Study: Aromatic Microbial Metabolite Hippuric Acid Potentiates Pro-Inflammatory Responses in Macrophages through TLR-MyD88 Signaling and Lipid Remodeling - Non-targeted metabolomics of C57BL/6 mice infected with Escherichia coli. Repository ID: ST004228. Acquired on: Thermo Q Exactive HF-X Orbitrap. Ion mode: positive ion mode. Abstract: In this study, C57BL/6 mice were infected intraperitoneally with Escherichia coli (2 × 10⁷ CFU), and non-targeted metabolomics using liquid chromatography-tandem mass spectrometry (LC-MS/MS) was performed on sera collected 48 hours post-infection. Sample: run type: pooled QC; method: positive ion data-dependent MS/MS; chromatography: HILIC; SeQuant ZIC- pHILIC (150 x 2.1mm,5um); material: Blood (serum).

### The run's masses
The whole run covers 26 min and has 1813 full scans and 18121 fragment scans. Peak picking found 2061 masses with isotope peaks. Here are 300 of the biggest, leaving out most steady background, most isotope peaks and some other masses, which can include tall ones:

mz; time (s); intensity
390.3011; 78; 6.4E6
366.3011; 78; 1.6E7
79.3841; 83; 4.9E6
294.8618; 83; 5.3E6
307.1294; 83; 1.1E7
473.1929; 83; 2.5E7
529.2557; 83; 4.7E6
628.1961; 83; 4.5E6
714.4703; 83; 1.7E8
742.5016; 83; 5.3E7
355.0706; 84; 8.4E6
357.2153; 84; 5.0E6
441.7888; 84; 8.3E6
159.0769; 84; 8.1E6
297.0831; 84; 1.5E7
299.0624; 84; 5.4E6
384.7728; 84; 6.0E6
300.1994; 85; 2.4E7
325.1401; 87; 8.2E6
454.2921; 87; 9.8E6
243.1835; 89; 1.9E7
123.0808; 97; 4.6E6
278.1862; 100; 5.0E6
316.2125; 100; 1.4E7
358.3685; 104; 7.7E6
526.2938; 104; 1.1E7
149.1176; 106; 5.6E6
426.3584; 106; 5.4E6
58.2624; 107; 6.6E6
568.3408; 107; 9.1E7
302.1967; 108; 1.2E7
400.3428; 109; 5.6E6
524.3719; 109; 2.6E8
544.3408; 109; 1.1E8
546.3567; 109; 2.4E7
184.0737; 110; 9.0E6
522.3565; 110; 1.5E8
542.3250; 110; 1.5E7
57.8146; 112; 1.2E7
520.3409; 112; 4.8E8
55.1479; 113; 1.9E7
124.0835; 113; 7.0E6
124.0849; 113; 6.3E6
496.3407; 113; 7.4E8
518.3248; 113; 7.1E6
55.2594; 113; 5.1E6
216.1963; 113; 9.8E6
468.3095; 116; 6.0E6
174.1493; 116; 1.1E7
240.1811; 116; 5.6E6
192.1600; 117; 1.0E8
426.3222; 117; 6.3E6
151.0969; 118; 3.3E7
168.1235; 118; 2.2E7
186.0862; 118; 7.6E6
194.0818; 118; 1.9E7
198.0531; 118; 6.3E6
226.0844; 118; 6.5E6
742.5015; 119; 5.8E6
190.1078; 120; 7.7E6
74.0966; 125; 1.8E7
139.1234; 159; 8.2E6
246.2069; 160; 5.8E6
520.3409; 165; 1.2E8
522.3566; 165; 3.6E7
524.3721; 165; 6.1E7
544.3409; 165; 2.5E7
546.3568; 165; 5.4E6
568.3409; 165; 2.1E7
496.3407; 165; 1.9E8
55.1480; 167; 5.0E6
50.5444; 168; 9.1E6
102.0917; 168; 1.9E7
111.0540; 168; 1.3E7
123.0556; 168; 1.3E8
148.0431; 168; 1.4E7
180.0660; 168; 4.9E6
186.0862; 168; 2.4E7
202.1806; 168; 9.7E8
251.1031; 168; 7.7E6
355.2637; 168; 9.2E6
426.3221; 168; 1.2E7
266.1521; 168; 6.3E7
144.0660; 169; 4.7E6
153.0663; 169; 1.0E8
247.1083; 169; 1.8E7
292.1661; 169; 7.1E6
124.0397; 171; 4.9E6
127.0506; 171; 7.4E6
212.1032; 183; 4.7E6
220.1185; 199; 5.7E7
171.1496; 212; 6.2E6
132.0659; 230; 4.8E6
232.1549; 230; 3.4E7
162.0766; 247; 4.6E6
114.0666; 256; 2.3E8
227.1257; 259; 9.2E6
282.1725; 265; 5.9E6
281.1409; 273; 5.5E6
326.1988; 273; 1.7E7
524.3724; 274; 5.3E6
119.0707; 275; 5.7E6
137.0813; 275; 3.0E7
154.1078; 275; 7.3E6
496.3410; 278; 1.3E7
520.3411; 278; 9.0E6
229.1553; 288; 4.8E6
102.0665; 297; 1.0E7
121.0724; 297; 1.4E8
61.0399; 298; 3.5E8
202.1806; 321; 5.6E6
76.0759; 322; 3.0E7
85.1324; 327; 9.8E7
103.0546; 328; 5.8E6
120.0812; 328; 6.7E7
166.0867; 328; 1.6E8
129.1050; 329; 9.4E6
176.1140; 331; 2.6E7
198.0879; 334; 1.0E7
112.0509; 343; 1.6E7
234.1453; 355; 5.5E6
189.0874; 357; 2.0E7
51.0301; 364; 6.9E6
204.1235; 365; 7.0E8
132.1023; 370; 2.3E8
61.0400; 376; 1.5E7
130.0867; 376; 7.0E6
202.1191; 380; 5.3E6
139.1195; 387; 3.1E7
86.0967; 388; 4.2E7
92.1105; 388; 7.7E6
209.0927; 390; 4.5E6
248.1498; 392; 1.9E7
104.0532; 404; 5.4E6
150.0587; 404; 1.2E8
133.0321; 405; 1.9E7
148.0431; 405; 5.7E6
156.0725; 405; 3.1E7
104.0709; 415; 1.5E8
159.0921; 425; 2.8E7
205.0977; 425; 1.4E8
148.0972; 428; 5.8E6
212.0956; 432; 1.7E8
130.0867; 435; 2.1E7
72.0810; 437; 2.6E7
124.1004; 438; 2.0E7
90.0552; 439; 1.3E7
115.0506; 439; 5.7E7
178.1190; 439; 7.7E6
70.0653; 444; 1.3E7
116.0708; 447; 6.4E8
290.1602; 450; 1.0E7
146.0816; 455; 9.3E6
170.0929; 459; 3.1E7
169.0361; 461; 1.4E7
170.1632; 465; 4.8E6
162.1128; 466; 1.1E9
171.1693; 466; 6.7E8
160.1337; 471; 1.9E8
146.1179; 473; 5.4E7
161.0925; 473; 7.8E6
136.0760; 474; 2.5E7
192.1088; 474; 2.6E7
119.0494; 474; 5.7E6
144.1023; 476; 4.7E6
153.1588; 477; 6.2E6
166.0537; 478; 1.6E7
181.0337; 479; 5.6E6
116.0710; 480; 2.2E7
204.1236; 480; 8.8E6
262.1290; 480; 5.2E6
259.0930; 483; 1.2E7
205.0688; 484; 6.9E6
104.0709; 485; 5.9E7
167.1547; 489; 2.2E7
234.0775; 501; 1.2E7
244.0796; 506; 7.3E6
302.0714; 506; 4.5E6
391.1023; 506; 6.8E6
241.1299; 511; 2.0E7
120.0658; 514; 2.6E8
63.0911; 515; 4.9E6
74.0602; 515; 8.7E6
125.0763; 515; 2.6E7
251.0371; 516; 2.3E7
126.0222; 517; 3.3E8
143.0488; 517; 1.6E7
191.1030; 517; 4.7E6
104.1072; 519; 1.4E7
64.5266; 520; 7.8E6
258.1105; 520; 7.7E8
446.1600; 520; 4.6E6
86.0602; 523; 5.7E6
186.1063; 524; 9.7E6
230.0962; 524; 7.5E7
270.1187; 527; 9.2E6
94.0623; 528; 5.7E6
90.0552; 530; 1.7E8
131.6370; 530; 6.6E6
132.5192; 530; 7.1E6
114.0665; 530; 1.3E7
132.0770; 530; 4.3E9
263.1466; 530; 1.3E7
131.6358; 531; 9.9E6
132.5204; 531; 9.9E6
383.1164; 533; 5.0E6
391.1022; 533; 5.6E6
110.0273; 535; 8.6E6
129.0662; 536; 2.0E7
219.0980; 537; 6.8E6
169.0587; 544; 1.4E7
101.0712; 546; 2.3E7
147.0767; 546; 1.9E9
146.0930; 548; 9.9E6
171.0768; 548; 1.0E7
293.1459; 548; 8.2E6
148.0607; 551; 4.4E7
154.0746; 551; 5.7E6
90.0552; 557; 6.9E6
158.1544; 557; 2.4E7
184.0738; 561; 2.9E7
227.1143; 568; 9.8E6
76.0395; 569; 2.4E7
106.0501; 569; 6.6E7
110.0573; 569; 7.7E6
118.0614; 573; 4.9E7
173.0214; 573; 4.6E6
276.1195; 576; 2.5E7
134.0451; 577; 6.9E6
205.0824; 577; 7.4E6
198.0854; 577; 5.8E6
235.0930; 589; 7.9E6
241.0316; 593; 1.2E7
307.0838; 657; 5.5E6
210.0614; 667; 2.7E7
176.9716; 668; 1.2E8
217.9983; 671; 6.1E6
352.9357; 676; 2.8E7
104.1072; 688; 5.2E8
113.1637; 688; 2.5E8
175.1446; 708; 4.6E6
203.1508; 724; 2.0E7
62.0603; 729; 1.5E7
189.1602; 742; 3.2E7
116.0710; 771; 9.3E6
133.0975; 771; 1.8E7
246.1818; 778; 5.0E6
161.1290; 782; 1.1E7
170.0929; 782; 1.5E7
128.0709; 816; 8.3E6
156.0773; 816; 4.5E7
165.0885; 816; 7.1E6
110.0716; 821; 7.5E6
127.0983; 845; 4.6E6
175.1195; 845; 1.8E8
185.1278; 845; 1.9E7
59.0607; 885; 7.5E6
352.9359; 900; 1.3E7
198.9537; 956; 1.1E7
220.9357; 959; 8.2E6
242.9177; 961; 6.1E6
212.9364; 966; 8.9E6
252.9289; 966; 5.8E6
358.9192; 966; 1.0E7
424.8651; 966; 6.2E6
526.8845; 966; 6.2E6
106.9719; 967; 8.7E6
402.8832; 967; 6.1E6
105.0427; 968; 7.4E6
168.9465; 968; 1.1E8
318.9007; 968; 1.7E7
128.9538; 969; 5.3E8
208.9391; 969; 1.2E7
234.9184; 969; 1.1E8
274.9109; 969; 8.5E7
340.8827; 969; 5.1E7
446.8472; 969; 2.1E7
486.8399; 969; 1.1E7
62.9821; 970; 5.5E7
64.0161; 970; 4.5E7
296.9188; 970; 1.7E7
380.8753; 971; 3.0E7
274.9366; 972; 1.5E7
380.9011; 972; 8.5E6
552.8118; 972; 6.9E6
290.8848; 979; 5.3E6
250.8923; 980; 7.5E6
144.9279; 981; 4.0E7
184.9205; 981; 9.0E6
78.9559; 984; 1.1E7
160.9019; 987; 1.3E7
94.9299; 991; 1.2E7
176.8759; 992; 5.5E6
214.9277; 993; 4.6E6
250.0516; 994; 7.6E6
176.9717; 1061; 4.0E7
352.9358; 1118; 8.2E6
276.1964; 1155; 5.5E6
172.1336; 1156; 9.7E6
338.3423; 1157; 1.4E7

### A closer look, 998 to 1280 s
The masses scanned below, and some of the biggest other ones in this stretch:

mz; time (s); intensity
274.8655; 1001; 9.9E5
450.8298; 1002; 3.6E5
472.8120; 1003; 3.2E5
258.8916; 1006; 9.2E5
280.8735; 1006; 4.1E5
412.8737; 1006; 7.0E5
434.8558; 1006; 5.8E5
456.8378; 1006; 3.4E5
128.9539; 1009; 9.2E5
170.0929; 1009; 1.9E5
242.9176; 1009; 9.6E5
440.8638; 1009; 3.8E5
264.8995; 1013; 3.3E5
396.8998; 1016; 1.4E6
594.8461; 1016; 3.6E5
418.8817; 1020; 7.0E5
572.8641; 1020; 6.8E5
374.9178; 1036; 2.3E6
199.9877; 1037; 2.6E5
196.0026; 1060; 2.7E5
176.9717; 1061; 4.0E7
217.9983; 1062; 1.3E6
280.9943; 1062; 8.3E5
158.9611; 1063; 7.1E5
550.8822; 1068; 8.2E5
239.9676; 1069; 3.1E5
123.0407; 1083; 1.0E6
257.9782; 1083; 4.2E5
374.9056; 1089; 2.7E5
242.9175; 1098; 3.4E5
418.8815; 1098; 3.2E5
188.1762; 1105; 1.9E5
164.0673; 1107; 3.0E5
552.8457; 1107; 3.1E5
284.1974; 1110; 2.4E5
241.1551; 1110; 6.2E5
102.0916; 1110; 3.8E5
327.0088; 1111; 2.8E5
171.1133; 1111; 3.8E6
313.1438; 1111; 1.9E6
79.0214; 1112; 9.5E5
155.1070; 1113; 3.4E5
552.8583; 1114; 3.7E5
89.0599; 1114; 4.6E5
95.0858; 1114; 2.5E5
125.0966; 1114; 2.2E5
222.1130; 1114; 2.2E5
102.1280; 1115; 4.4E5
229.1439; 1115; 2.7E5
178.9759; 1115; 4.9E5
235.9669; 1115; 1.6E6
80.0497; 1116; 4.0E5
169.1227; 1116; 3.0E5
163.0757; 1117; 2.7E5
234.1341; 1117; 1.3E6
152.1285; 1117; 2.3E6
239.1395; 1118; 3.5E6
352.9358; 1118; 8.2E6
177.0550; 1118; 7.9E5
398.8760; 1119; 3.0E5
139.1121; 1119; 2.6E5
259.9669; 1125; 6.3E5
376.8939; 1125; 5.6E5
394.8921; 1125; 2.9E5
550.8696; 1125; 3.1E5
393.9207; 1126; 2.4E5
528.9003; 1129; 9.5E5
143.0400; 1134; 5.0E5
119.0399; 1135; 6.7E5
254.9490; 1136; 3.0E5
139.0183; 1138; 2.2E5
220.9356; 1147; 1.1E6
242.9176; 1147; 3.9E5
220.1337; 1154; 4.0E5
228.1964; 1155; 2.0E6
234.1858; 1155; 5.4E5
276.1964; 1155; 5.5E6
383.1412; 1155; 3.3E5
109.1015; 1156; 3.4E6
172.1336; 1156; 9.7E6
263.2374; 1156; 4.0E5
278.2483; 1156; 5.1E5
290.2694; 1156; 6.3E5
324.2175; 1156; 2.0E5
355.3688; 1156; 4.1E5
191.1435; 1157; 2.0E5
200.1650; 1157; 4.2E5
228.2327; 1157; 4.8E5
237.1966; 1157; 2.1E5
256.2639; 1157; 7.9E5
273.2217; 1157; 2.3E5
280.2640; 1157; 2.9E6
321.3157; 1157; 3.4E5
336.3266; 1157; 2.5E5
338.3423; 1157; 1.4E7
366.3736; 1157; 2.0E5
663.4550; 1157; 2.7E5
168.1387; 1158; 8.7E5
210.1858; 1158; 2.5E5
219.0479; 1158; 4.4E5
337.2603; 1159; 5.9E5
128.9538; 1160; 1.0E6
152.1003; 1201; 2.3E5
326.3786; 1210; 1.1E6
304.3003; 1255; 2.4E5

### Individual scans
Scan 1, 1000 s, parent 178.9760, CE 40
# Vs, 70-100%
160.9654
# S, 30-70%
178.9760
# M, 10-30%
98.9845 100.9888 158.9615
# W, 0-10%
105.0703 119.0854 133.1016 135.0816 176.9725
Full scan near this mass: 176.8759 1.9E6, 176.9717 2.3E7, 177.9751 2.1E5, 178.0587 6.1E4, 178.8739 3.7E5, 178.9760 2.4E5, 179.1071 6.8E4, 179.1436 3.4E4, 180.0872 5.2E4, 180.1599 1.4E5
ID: Likely inorganic or metal-containing ion. The spectrum may be mixed.

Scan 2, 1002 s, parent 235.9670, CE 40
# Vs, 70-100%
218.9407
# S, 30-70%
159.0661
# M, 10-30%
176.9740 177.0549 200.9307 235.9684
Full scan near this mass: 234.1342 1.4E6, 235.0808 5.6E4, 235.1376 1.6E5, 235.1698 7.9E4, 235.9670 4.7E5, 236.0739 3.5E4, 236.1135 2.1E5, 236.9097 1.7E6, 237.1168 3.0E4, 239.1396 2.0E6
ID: Likely inorganic or metal-containing ion.

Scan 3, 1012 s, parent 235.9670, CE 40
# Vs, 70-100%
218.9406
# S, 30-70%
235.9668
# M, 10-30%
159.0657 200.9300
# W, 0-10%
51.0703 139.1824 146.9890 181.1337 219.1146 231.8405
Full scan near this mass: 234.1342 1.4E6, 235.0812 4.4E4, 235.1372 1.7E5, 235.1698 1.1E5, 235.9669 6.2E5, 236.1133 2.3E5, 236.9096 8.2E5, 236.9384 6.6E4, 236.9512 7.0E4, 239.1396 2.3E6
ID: Likely inorganic or metal-containing ion.

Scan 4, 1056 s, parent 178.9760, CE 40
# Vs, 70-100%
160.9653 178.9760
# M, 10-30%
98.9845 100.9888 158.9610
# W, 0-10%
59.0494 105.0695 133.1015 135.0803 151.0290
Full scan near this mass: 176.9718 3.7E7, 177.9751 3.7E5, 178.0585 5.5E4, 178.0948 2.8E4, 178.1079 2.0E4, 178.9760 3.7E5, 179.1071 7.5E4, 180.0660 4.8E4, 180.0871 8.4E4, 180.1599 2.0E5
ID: Likely inorganic or metal-containing ion.

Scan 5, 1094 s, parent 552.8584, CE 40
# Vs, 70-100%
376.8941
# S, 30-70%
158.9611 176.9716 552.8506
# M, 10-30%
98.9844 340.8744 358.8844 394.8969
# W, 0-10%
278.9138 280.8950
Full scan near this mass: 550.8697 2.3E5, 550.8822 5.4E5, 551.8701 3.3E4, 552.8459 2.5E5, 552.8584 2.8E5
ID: Likely inorganic or metal-containing ion.

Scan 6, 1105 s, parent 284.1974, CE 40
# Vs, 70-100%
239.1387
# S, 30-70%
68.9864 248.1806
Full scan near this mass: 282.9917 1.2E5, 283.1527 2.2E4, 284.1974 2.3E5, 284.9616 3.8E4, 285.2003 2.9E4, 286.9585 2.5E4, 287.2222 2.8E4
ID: Ion formula probably C14H26N3O3+.
Peaks:
m/z 239.1387 C12H19N2O3+ (loss of C2H7N)

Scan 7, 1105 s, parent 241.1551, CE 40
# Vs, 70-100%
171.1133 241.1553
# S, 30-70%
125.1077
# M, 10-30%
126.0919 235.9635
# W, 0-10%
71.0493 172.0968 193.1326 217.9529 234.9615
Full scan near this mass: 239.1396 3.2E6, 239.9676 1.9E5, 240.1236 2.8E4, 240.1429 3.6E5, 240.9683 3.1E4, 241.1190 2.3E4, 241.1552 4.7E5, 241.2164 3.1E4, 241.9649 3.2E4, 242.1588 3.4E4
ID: Ion formula probably C12H21N2O3+.
Peaks:
m/z 71.0493 C4H7O+ (loss of C8H14N2O2)
m/z 125.1077 C7H13N2+ (loss of C5H8O3)
m/z 126.0919 C7H12NO+ (loss of C5H9NO2)
m/z 171.1133 C8H15N2O2+ (loss of C4H6O)
m/z 172.0968 C8H14NO3+ (loss of C4H7N)
m/z 241.1553 precursor

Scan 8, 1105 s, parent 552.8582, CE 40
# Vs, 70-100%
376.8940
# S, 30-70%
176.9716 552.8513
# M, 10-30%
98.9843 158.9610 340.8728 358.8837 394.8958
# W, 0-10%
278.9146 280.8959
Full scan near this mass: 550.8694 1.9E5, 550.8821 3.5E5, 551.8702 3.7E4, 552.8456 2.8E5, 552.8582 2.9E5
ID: Likely inorganic or metal-containing ion.

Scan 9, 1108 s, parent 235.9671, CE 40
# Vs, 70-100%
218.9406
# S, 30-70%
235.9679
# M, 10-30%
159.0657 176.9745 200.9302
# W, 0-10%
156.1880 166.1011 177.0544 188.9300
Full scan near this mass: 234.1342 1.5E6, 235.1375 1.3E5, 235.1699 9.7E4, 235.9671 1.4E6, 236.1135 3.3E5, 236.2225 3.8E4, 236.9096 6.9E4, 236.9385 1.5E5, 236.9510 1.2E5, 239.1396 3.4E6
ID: Likely inorganic or metal-containing ion.

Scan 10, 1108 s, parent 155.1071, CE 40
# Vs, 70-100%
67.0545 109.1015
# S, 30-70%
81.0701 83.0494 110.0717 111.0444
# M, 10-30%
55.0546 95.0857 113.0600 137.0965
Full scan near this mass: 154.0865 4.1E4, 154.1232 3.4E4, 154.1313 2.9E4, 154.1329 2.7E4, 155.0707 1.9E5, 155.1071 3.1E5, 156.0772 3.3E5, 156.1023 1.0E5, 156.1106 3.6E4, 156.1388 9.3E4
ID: Ion C9H15O2+, likely [M+H]+ of C9H14O2; structure open.
Peaks:
m/z 55.0546 C4H7+ (loss of C5H8O2)
m/z 67.0545 C5H7+ (loss of C4H8O2)
m/z 81.0701 C6H9+ (loss of C3H6O2)
m/z 83.0494 C5H7O+ (loss of C4H8O)
m/z 95.0857 C7H11+ (loss of C2H4O2)
m/z 109.1015 C8H13+ (loss of CH2O2)
m/z 111.0444 C6H7O2+ (loss of C3H8)
m/z 113.0600 C6H9O2+ (loss of C3H6)
m/z 137.0965 C9H13O+ (loss of H2O)

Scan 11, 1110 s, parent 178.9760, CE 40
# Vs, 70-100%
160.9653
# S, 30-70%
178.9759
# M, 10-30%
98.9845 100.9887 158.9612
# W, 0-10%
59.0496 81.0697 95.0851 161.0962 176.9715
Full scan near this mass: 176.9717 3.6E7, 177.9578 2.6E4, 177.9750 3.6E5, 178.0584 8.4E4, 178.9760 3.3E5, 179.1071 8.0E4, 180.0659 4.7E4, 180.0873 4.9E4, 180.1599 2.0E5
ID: Likely inorganic or metal-containing ion.

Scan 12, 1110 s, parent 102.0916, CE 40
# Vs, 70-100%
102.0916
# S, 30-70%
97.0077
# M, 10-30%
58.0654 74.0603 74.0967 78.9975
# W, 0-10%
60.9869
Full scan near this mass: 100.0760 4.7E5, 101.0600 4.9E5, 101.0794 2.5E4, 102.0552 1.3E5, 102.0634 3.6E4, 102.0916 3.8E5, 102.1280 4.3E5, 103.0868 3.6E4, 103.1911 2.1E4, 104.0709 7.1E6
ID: The ion is C5H12NO+. May be an in-source fragment. The spectrum may be mixed.
Peaks:
m/z 58.0654 C3H8N+ (loss of C2H4O)
m/z 74.0603 C3H8NO+ (loss of C2H4)
m/z 74.0967 C4H12N+ (loss of CO)
m/z 102.0916 precursor

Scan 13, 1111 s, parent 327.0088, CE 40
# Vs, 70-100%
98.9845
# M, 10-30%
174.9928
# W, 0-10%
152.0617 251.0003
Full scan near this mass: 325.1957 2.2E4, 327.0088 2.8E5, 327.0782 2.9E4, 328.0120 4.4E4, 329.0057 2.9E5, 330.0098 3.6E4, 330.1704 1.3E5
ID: Ion formula probably C9H19Cl3O4P+.
Structure candidates for C9H18Cl3O4P [M+H]+, most likely first:
Tris(2-chloropropyl) phosphate, CC(Cl)COP(=O)(OCC(C)Cl)OCC(C)Cl 0.19
Tris(1-chloro-2-propyl)phosphate, CC(CCl)OP(=O)(OC(C)CCl)OC(C)CCl 0.17
bis(1-chloropropan-2-yl) 2-chloropropyl phosphate, CC(Cl)COP(=O)(OC(C)CCl)OC(C)CCl 0.06
1-chloropropan-2-yl bis(2-chloropropyl) phosphate, CC(Cl)COP(=O)(OCC(C)Cl)OC(C)CCl 0.04
Tris(3-chloropropyl) phosphate, O=P(OCCCCl)(OCCCCl)OCCCCl 0.04
other 0.50

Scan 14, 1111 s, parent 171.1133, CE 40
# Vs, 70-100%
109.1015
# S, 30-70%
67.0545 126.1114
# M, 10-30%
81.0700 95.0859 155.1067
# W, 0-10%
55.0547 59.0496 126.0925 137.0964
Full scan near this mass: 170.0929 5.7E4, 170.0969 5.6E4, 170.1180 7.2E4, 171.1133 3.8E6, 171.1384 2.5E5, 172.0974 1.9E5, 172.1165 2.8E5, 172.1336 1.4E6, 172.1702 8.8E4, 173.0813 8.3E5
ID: The ion is C8H15N2O2+.

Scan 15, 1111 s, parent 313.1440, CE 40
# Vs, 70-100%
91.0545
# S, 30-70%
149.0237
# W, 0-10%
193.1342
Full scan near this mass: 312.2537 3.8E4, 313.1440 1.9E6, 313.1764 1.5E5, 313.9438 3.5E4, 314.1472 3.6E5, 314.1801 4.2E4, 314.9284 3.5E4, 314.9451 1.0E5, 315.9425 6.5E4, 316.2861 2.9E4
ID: Likely Benzyl butyl phthalate, CCCCOC(=O)c1ccccc1C(=O)OCc1ccccc1 or a close isomer (C19H20O4, [M+H]+).
Peaks:
m/z 91.0545 C7H7+
m/z 149.0237 C8H5O3+ (loss of C11H16O)

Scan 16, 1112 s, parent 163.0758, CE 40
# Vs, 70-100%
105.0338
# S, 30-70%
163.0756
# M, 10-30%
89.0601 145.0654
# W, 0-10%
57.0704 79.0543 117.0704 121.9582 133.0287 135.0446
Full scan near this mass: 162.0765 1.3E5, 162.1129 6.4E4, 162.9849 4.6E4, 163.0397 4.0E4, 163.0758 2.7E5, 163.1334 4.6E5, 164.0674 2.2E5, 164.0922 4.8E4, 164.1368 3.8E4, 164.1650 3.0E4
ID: Ion C10H11O2+, likely [M+H]+ of C10H10O2; structure open.
Structure candidates for C10H10O2 [M+H]+, most likely first:
Allyl benzoate, C=CCOC(=O)c1ccccc1 0.41
Benzoylacetone, CC(=O)CC(=O)c1ccccc1 0.18
4-hydroxy-1-phenylbut-3-en-1-one, O=C(CC=CO)c1ccccc1 0.04
other 0.37
Peaks:
m/z 105.0338 C7H5O+ (loss of C3H6O)
m/z 117.0704 C9H9+ (loss of CH2O2)
m/z 133.0287 C8H5O2+ (loss of C2H6)
m/z 135.0446 C8H7O2+ (loss of C2H4)
m/z 145.0654 C10H9O+ (loss of H2O)
m/z 163.0756 precursor

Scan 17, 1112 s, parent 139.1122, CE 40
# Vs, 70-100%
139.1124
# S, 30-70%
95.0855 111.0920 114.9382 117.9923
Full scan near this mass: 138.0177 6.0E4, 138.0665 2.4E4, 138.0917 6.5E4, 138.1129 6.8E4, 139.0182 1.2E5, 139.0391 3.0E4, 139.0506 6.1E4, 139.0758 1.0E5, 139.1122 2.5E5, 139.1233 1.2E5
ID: Ion C9H15O+, likely [M+H]+ of C9H14O; structure open. The spectrum may be mixed.

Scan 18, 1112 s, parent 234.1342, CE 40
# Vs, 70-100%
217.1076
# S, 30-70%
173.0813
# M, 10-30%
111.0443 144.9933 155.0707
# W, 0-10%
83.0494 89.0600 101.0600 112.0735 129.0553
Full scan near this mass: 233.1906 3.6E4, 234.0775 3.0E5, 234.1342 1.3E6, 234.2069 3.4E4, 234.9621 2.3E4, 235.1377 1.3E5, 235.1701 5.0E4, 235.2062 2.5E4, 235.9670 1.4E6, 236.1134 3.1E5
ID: The ion is C10H20NO5+.
Peaks:
m/z 83.0494 C5H7O+ (loss of C5H13NO4)
m/z 89.0600 C4H9O2+ (loss of C6H11NO3)
m/z 101.0600 C5H9O2+ (loss of C5H11NO3)
m/z 111.0443 C6H7O2+
m/z 129.0553 C6H9O3+ (loss of C4H11NO2)
m/z 155.0707 C8H11O3+
m/z 173.0813 C8H13O4+ (loss of C2H7NO)
m/z 217.1076 C10H17O5+ (loss of NH3)

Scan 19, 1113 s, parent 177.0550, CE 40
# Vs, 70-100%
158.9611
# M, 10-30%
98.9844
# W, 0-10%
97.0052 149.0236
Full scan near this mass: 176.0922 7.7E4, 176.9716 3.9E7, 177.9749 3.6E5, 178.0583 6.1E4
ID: The ion is C10H9O3+. May be an in-source fragment. Much of the strong signal is not assigned to this ion. The spectrum may be mixed.

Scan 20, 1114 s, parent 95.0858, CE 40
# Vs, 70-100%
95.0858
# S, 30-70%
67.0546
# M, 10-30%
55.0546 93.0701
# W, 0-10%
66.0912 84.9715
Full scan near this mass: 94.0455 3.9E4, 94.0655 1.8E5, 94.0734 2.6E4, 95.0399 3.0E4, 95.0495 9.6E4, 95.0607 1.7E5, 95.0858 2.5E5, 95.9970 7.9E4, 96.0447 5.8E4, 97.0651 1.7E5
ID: Ion formula probably C7H11+. The spectrum may be mixed.
Peaks:
m/z 55.0546 C4H7+ (loss of C3H4)
m/z 67.0546 C5H7+ (loss of C2H4)
m/z 95.0858 precursor

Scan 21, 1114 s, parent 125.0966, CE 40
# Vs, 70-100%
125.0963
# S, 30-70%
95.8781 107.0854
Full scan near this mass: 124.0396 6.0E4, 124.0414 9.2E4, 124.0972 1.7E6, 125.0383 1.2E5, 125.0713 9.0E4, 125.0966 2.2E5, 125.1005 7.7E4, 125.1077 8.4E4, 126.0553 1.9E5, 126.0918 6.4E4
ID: Ion formula probably C8H13O+. This ion alone may not settle the call. The spectrum may be mixed.
Peaks:
m/z 107.0854 C8H11+ (loss of H2O)
m/z 125.0963 precursor

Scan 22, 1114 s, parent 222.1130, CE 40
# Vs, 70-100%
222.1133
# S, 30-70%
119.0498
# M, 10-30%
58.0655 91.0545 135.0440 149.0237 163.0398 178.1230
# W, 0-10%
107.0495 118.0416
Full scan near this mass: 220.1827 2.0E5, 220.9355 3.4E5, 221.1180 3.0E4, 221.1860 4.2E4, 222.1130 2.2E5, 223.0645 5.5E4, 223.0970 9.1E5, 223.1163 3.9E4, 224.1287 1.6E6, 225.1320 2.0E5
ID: The ion is C12H16NO3+.
Peaks:
m/z 58.0655 C3H8N+ (loss of C9H8O3)
m/z 91.0545 C7H7+ (loss of C5H9NO3)
m/z 107.0495 C7H7O+ (loss of C5H9NO2)
m/z 118.0416 C8H6O+•
m/z 119.0498 C8H7O+ (loss of C4H9NO2)
m/z 135.0440 C8H7O2+ (loss of C4H9NO)
m/z 149.0237 C8H5O3+ (loss of C4H11N)
m/z 163.0398 C9H7O3+ (loss of C3H9N)
m/z 178.1230 C11H16NO+ (loss of CO2)
m/z 222.1133 precursor

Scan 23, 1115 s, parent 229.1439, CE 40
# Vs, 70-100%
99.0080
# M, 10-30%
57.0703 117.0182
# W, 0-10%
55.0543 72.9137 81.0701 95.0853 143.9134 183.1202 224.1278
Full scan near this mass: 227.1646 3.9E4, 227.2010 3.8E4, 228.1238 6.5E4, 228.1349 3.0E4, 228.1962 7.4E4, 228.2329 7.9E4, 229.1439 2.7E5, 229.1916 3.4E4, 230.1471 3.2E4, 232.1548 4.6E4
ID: Ion C12H21O4+, likely [M+H]+ of C12H20O4; structure open.
Peaks:
m/z 55.0543 C4H7+ (loss of C8H14O4)
m/z 57.0703 C4H9+ (loss of C8H12O4)
m/z 81.0701 C6H9+ (loss of C6H12O4)
m/z 95.0853 C7H11+ (loss of C5H10O4)
m/z 99.0080 C4H3O3+ (loss of C8H18O)
m/z 117.0182 C4H5O4+ (loss of C8H16)

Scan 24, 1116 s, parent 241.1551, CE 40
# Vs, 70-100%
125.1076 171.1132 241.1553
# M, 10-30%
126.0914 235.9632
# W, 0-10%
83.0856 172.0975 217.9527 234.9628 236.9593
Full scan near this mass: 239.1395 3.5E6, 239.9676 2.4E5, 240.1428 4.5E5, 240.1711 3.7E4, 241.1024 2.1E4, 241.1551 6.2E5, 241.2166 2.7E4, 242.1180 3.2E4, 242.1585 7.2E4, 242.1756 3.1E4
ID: Ion formula probably C12H21N2O3+.
Peaks:
m/z 125.1076 C7H13N2+ (loss of C5H8O3)
m/z 126.0914 C7H12NO+ (loss of C5H9NO2)
m/z 171.1132 C8H15N2O2+ (loss of C4H6O)
m/z 172.0975 C8H14NO3+ (loss of C4H7N)
m/z 241.1553 precursor

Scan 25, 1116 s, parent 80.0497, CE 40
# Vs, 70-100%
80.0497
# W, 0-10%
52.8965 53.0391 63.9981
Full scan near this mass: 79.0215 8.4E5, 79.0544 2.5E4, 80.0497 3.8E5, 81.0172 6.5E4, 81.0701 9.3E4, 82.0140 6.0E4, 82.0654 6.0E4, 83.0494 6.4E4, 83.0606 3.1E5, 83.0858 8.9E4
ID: Ion formula probably C5H6N+.

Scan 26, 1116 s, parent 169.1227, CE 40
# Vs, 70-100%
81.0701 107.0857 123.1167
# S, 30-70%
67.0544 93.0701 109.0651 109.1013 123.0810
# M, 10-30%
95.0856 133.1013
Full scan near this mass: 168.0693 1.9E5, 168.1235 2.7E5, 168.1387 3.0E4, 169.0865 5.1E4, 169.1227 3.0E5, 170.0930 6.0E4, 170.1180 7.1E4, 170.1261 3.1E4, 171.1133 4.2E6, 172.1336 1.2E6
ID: The ion is C10H17O2+.
Peaks:
m/z 67.0544 C5H7+ (loss of C5H10O2)
m/z 81.0701 C6H9+ (loss of C4H8O2)
m/z 93.0701 C7H9+ (loss of C3H8O2)
m/z 95.0856 C7H11+ (loss of C3H6O2)
m/z 107.0857 C8H11+ (loss of C2H6O2)
m/z 109.0651 C7H9O+ (loss of C3H8O)
m/z 109.1013 C8H13+ (loss of C2H4O2)
m/z 123.0810 C8H11O+ (loss of C2H6O)
m/z 123.1167 C9H15+ (loss of CH2O2)
m/z 133.1013 C10H13+ (loss of 2 H2O)

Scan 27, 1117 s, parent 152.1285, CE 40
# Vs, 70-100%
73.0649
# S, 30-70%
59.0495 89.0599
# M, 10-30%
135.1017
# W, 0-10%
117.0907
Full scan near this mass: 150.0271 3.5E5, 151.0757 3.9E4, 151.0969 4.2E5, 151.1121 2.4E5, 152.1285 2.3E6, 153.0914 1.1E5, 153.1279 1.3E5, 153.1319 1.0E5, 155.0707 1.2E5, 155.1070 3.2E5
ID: Ion C6H18NO3+, likely [M+NH4]+ of C6H14O3; structure open. Class: Organooxygen compounds.
Structure candidates for C6H14O3 [M+NH4]+, most likely first:
2-(2-Ethoxyethoxy)ethanol, CCOCCOCCO 0.60
other 0.40
Peaks:
m/z 59.0495 C3H7O+
m/z 73.0649 C4H9O+
m/z 89.0599 C4H9O2+
m/z 117.0907 C6H13O2+ (loss of H2O + NH3)
m/z 135.1017 C6H15O3+ (loss of NH3)

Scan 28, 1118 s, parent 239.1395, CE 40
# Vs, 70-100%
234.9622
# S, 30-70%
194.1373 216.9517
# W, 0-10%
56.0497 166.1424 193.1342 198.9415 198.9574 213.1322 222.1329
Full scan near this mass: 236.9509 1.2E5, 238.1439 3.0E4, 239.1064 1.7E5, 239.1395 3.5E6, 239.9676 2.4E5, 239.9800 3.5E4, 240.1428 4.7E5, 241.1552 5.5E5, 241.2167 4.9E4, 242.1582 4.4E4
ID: The ion is C12H19N2O3+. This ion alone may not settle the call. Much of the strong signal is not assigned to this ion.

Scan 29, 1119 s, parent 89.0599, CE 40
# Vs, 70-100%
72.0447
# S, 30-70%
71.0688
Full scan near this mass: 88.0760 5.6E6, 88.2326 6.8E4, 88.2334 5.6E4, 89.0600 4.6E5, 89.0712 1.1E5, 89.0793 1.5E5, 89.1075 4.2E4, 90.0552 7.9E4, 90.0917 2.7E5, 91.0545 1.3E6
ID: Ion formula probably C4H9O2+. May be an in-source fragment.

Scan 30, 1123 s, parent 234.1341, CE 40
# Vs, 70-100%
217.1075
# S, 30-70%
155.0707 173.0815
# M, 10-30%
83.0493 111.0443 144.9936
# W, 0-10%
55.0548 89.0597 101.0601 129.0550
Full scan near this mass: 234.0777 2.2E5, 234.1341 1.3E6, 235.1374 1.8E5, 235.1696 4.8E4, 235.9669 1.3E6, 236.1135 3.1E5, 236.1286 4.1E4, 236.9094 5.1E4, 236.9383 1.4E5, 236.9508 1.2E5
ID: The ion is C10H20NO5+.
Peaks:
m/z 55.0548 C4H7+ (loss of C6H13NO5)
m/z 83.0493 C5H7O+ (loss of C5H13NO4)
m/z 89.0597 C4H9O2+ (loss of C6H11NO3)
m/z 101.0601 C5H9O2+ (loss of C5H11NO3)
m/z 111.0443 C6H7O2+
m/z 129.0550 C6H9O3+ (loss of C4H11NO2)
m/z 155.0707 C8H11O3+
m/z 173.0815 C8H13O4+ (loss of C2H7NO)
m/z 217.1075 C10H17O5+ (loss of NH3)

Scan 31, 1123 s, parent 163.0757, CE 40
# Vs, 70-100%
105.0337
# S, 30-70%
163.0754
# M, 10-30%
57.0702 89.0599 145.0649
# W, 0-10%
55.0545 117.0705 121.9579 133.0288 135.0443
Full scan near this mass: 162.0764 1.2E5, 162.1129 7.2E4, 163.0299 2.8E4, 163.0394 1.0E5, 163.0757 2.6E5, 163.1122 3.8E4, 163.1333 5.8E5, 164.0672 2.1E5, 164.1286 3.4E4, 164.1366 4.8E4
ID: The ion is C10H11O2+.
Structure candidates for C10H10O2 [M+H]+, most likely first:
Benzoylacetone, CC(=O)CC(=O)c1ccccc1 0.35
other 0.65
Peaks:
m/z 55.0545 C4H7+ (loss of C6H4O2)
m/z 105.0337 C7H5O+ (loss of C3H6O)
m/z 117.0705 C9H9+ (loss of CH2O2)
m/z 133.0288 C8H5O2+ (loss of C2H6)
m/z 135.0443 C8H7O2+ (loss of C2H4)
m/z 145.0649 C10H9O+ (loss of H2O)
m/z 163.0754 precursor

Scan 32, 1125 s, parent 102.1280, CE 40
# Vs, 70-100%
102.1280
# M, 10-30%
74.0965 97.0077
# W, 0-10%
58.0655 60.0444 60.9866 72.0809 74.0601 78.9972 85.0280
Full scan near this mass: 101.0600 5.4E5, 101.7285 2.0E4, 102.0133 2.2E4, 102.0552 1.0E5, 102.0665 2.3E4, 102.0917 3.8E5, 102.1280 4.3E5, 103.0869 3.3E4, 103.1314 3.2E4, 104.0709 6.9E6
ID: The ion is C6H16N+. This scan alone may not settle the call. The spectrum may be mixed.

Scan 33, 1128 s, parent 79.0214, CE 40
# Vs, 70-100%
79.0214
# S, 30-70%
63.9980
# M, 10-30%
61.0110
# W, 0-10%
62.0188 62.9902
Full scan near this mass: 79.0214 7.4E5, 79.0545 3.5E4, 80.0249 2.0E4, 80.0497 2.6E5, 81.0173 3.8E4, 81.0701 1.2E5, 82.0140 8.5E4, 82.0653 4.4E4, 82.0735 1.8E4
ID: Likely Dimethyl sulfoxide, C[S+](C)[O-] or a close isomer (C2H6OS, [M+H]+).
Structure candidates for C2H6OS [M+H]+, most likely first:
Dimethyl sulfoxide, C[S+](C)[O-] 0.45
other 0.55
Peaks:
m/z 61.0110 C2H5S+ (loss of H2O)
m/z 62.9902 CH3OS+ (loss of CH4)
m/z 79.0214 precursor

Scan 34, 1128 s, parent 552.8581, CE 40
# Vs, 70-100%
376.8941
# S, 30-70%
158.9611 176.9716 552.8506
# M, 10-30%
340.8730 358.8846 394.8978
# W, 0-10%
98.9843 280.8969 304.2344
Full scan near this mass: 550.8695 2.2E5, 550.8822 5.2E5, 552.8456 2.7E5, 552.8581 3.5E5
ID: Likely inorganic or metal-containing ion.

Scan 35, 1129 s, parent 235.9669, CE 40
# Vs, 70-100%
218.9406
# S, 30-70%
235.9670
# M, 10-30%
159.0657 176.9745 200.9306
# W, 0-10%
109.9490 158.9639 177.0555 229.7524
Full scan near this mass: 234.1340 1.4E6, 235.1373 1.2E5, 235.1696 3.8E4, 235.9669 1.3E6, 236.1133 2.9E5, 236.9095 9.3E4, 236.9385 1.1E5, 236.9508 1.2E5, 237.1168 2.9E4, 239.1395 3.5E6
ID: Likely inorganic or metal-containing ion.

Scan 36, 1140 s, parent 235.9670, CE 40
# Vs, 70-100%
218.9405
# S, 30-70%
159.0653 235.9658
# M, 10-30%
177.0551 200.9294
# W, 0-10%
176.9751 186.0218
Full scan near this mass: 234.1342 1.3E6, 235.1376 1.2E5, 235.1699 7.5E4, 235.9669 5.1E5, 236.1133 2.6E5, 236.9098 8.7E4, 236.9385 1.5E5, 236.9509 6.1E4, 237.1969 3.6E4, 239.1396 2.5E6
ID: Likely inorganic or metal-containing ion.

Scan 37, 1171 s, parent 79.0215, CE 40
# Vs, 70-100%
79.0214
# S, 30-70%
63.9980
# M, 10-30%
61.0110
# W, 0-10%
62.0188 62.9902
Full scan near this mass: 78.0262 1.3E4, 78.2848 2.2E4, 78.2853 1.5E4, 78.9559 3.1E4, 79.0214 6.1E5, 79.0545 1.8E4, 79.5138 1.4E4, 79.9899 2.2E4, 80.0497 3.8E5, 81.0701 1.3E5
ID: Likely Dimethyl sulfoxide, C[S+](C)[O-] or a close isomer (C2H6OS, [M+H]+).
Structure candidates for C2H6OS [M+H]+, most likely first:
Dimethyl sulfoxide, C[S+](C)[O-] 0.45
other 0.55
Peaks:
m/z 61.0110 C2H5S+ (loss of H2O)
m/z 79.0214 precursor

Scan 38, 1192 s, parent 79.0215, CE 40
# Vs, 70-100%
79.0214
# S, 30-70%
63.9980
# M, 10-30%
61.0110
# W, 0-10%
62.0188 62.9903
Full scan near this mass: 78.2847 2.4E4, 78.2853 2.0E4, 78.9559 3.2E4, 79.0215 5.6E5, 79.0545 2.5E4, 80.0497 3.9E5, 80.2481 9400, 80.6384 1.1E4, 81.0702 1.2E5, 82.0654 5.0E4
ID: Likely Dimethyl sulfoxide, C[S+](C)[O-] or a close isomer (C2H6OS, [M+H]+).
Structure candidates for C2H6OS [M+H]+, most likely first:
Dimethyl sulfoxide, C[S+](C)[O-] 0.45
other 0.55
Peaks:
m/z 61.0110 C2H5S+ (loss of H2O)
m/z 79.0214 precursor

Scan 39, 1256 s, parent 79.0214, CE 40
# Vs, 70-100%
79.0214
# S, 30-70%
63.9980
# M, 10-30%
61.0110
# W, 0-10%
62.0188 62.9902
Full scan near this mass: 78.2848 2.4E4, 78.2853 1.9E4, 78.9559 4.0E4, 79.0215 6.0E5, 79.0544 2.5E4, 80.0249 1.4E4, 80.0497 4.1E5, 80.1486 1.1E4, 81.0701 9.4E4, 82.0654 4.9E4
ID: Likely Dimethyl sulfoxide, C[S+](C)[O-] or a close isomer (C2H6OS, [M+H]+).
Structure candidates for C2H6OS [M+H]+, most likely first:
Dimethyl sulfoxide, C[S+](C)[O-] 0.45
other 0.55
Peaks:
m/z 61.0110 C2H5S+ (loss of H2O)
m/z 62.9902 CH3OS+ (loss of CH4)
m/z 79.0214 precursor

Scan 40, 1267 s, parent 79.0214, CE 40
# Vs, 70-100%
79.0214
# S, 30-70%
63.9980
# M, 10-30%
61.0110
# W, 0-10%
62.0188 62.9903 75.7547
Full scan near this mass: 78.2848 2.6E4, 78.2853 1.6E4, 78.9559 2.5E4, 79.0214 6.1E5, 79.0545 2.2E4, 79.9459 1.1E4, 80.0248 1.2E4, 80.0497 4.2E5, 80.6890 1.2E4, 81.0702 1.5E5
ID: Likely Dimethyl sulfoxide, C[S+](C)[O-] or a close isomer (C2H6OS, [M+H]+).
Structure candidates for C2H6OS [M+H]+, most likely first:
Dimethyl sulfoxide, C[S+](C)[O-] 0.45
other 0.55
Peaks:
m/z 61.0110 C2H5S+ (loss of H2O)
m/z 79.0214 precursor

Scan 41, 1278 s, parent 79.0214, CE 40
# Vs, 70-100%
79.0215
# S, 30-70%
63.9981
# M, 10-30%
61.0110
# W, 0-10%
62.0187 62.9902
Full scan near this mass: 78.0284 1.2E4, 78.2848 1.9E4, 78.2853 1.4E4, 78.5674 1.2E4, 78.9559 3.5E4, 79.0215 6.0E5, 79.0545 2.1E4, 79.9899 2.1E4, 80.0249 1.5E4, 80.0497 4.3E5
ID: Likely Dimethyl sulfoxide, C[S+](C)[O-] or a close isomer (C2H6OS, [M+H]+).
Structure candidates for C2H6OS [M+H]+, most likely first:
Dimethyl sulfoxide, C[S+](C)[O-] 0.45
other 0.55
Peaks:
m/z 61.0110 C2H5S+ (loss of H2O)
m/z 79.0215 precursor

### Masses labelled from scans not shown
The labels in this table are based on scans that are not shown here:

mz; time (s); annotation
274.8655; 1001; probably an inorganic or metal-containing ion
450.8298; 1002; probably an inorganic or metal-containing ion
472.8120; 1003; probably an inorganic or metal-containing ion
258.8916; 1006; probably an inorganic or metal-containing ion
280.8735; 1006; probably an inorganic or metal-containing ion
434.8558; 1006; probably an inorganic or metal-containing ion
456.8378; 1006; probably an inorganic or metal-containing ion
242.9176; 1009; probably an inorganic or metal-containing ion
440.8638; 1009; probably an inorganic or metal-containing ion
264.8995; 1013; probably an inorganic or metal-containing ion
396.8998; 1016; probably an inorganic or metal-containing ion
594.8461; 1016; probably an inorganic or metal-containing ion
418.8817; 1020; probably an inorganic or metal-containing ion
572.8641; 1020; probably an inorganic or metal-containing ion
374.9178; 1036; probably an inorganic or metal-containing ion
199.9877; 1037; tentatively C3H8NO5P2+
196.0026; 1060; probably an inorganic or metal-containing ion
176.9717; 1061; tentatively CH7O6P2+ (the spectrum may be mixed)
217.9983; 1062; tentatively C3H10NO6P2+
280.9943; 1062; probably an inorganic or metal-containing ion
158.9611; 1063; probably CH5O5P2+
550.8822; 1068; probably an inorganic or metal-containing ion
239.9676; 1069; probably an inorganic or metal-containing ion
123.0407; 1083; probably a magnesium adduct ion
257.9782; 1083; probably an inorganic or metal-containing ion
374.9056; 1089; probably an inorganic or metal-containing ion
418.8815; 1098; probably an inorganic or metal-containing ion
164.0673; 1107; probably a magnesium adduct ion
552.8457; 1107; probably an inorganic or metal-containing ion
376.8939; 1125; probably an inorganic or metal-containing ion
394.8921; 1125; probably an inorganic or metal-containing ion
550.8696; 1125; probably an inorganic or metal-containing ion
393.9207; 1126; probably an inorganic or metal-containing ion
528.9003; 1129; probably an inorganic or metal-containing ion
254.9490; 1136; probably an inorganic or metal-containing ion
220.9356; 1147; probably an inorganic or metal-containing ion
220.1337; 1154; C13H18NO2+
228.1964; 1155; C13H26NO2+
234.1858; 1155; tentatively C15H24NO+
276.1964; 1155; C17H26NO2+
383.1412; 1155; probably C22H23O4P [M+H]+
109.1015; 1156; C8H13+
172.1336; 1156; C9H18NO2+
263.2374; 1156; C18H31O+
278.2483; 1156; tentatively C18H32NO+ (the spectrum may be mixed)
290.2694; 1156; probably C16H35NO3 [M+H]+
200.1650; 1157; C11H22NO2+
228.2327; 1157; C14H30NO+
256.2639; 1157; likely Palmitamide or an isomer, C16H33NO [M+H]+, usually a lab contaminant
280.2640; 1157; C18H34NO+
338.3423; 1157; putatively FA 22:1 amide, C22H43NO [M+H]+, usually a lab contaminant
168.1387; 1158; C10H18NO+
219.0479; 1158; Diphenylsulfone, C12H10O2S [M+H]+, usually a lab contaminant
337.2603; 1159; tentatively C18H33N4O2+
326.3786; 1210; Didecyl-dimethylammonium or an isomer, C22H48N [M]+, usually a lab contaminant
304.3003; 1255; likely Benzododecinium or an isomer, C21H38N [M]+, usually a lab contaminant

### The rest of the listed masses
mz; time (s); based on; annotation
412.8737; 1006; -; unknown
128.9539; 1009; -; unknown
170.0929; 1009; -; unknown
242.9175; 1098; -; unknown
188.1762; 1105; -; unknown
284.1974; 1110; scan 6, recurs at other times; tentatively C14H26N3O3+ (perhaps background, or a peak's tail)
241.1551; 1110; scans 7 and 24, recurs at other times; tentatively C12H21N2O3+ (perhaps background, or a peak's tail)
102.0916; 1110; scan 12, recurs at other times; C5H12NO+ (the spectrum may be mixed) (perhaps background, or a peak's tail)
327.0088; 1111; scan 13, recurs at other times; tentatively C9H19Cl3O4P+ (perhaps background, or a peak's tail)
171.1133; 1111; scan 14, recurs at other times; probably C8H15N2O2+ (perhaps background, or a peak's tail)
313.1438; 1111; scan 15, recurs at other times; likely Benzyl butyl phthalate or an isomer, C19H20O4 [M+H]+, usually a lab contaminant (perhaps background, or a peak's tail)
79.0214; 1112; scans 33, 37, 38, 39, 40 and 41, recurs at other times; likely Dimethyl sulfoxide or an isomer, C2H6OS [M+H]+, usually a lab contaminant (perhaps background, or a peak's tail)
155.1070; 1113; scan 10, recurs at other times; probably C9H14O2 [M+H]+ (perhaps background, or a peak's tail)
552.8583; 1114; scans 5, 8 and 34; probably an inorganic or metal-containing ion
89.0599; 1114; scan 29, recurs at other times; tentatively C4H9O2+ (perhaps background, or a peak's tail)
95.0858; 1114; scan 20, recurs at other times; tentatively C7H11+ (the spectrum may be mixed) (perhaps background, or a peak's tail)
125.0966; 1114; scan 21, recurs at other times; tentatively C8H13O+ (the spectrum may be mixed) (perhaps background, or a peak's tail)
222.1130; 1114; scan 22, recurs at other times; C12H16NO3+ (perhaps background, or a peak's tail)
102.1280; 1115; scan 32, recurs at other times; probably C6H16N+ (the spectrum may be mixed) (perhaps background, or a peak's tail)
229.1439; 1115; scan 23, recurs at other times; probably C12H20O4 [M+H]+ (perhaps background, or a peak's tail)
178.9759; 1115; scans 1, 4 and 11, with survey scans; probably an isotope peak of 176.9717
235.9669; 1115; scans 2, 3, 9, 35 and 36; probably an inorganic or metal-containing ion
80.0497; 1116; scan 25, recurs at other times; tentatively C5H6N+ (perhaps background, or a peak's tail)
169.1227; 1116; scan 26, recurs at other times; C10H17O2+ (perhaps background, or a peak's tail)
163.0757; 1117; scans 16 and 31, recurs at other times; probably C10H10O2 [M+H]+ (perhaps background, or a peak's tail)
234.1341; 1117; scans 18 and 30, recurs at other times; C10H20NO5+ (perhaps background, or a peak's tail)
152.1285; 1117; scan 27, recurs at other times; probably C6H14O3 [M+NH4]+ (perhaps background, or a peak's tail)
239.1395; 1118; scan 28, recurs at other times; probably C12H19N2O3+ (the spectrum may be mixed) (perhaps background, or a peak's tail)
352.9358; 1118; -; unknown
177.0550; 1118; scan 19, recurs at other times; probably C10H9O3+ (the spectrum may be mixed) (perhaps background, or a peak's tail)
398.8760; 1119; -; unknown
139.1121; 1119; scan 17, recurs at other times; probably C9H14O [M+H]+ (the spectrum may be mixed) (perhaps background, or a peak's tail)
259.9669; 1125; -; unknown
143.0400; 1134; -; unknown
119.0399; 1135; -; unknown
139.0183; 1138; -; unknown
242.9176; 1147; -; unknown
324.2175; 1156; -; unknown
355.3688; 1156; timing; probably [M+NH4]+ of the molecule that gives 338.3423 (putatively FA 22:1 amide), usually a lab contaminant
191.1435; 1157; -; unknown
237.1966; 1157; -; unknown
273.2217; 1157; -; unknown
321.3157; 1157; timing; probably [M+H-NH3]+ of the molecule that gives 338.3423 (putatively FA 22:1 amide), usually a lab contaminant
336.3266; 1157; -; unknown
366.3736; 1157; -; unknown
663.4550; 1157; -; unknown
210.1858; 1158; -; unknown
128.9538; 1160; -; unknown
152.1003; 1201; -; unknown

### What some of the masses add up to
- At 1157 s, 3 masses probably come from one molecule, putatively FA 22:1 amide (C22H43NO), usually a lab contaminant: 338.3423 [M+H]+, 355.3688 [M+NH4]+ and 321.3157 [M+H-NH3]+.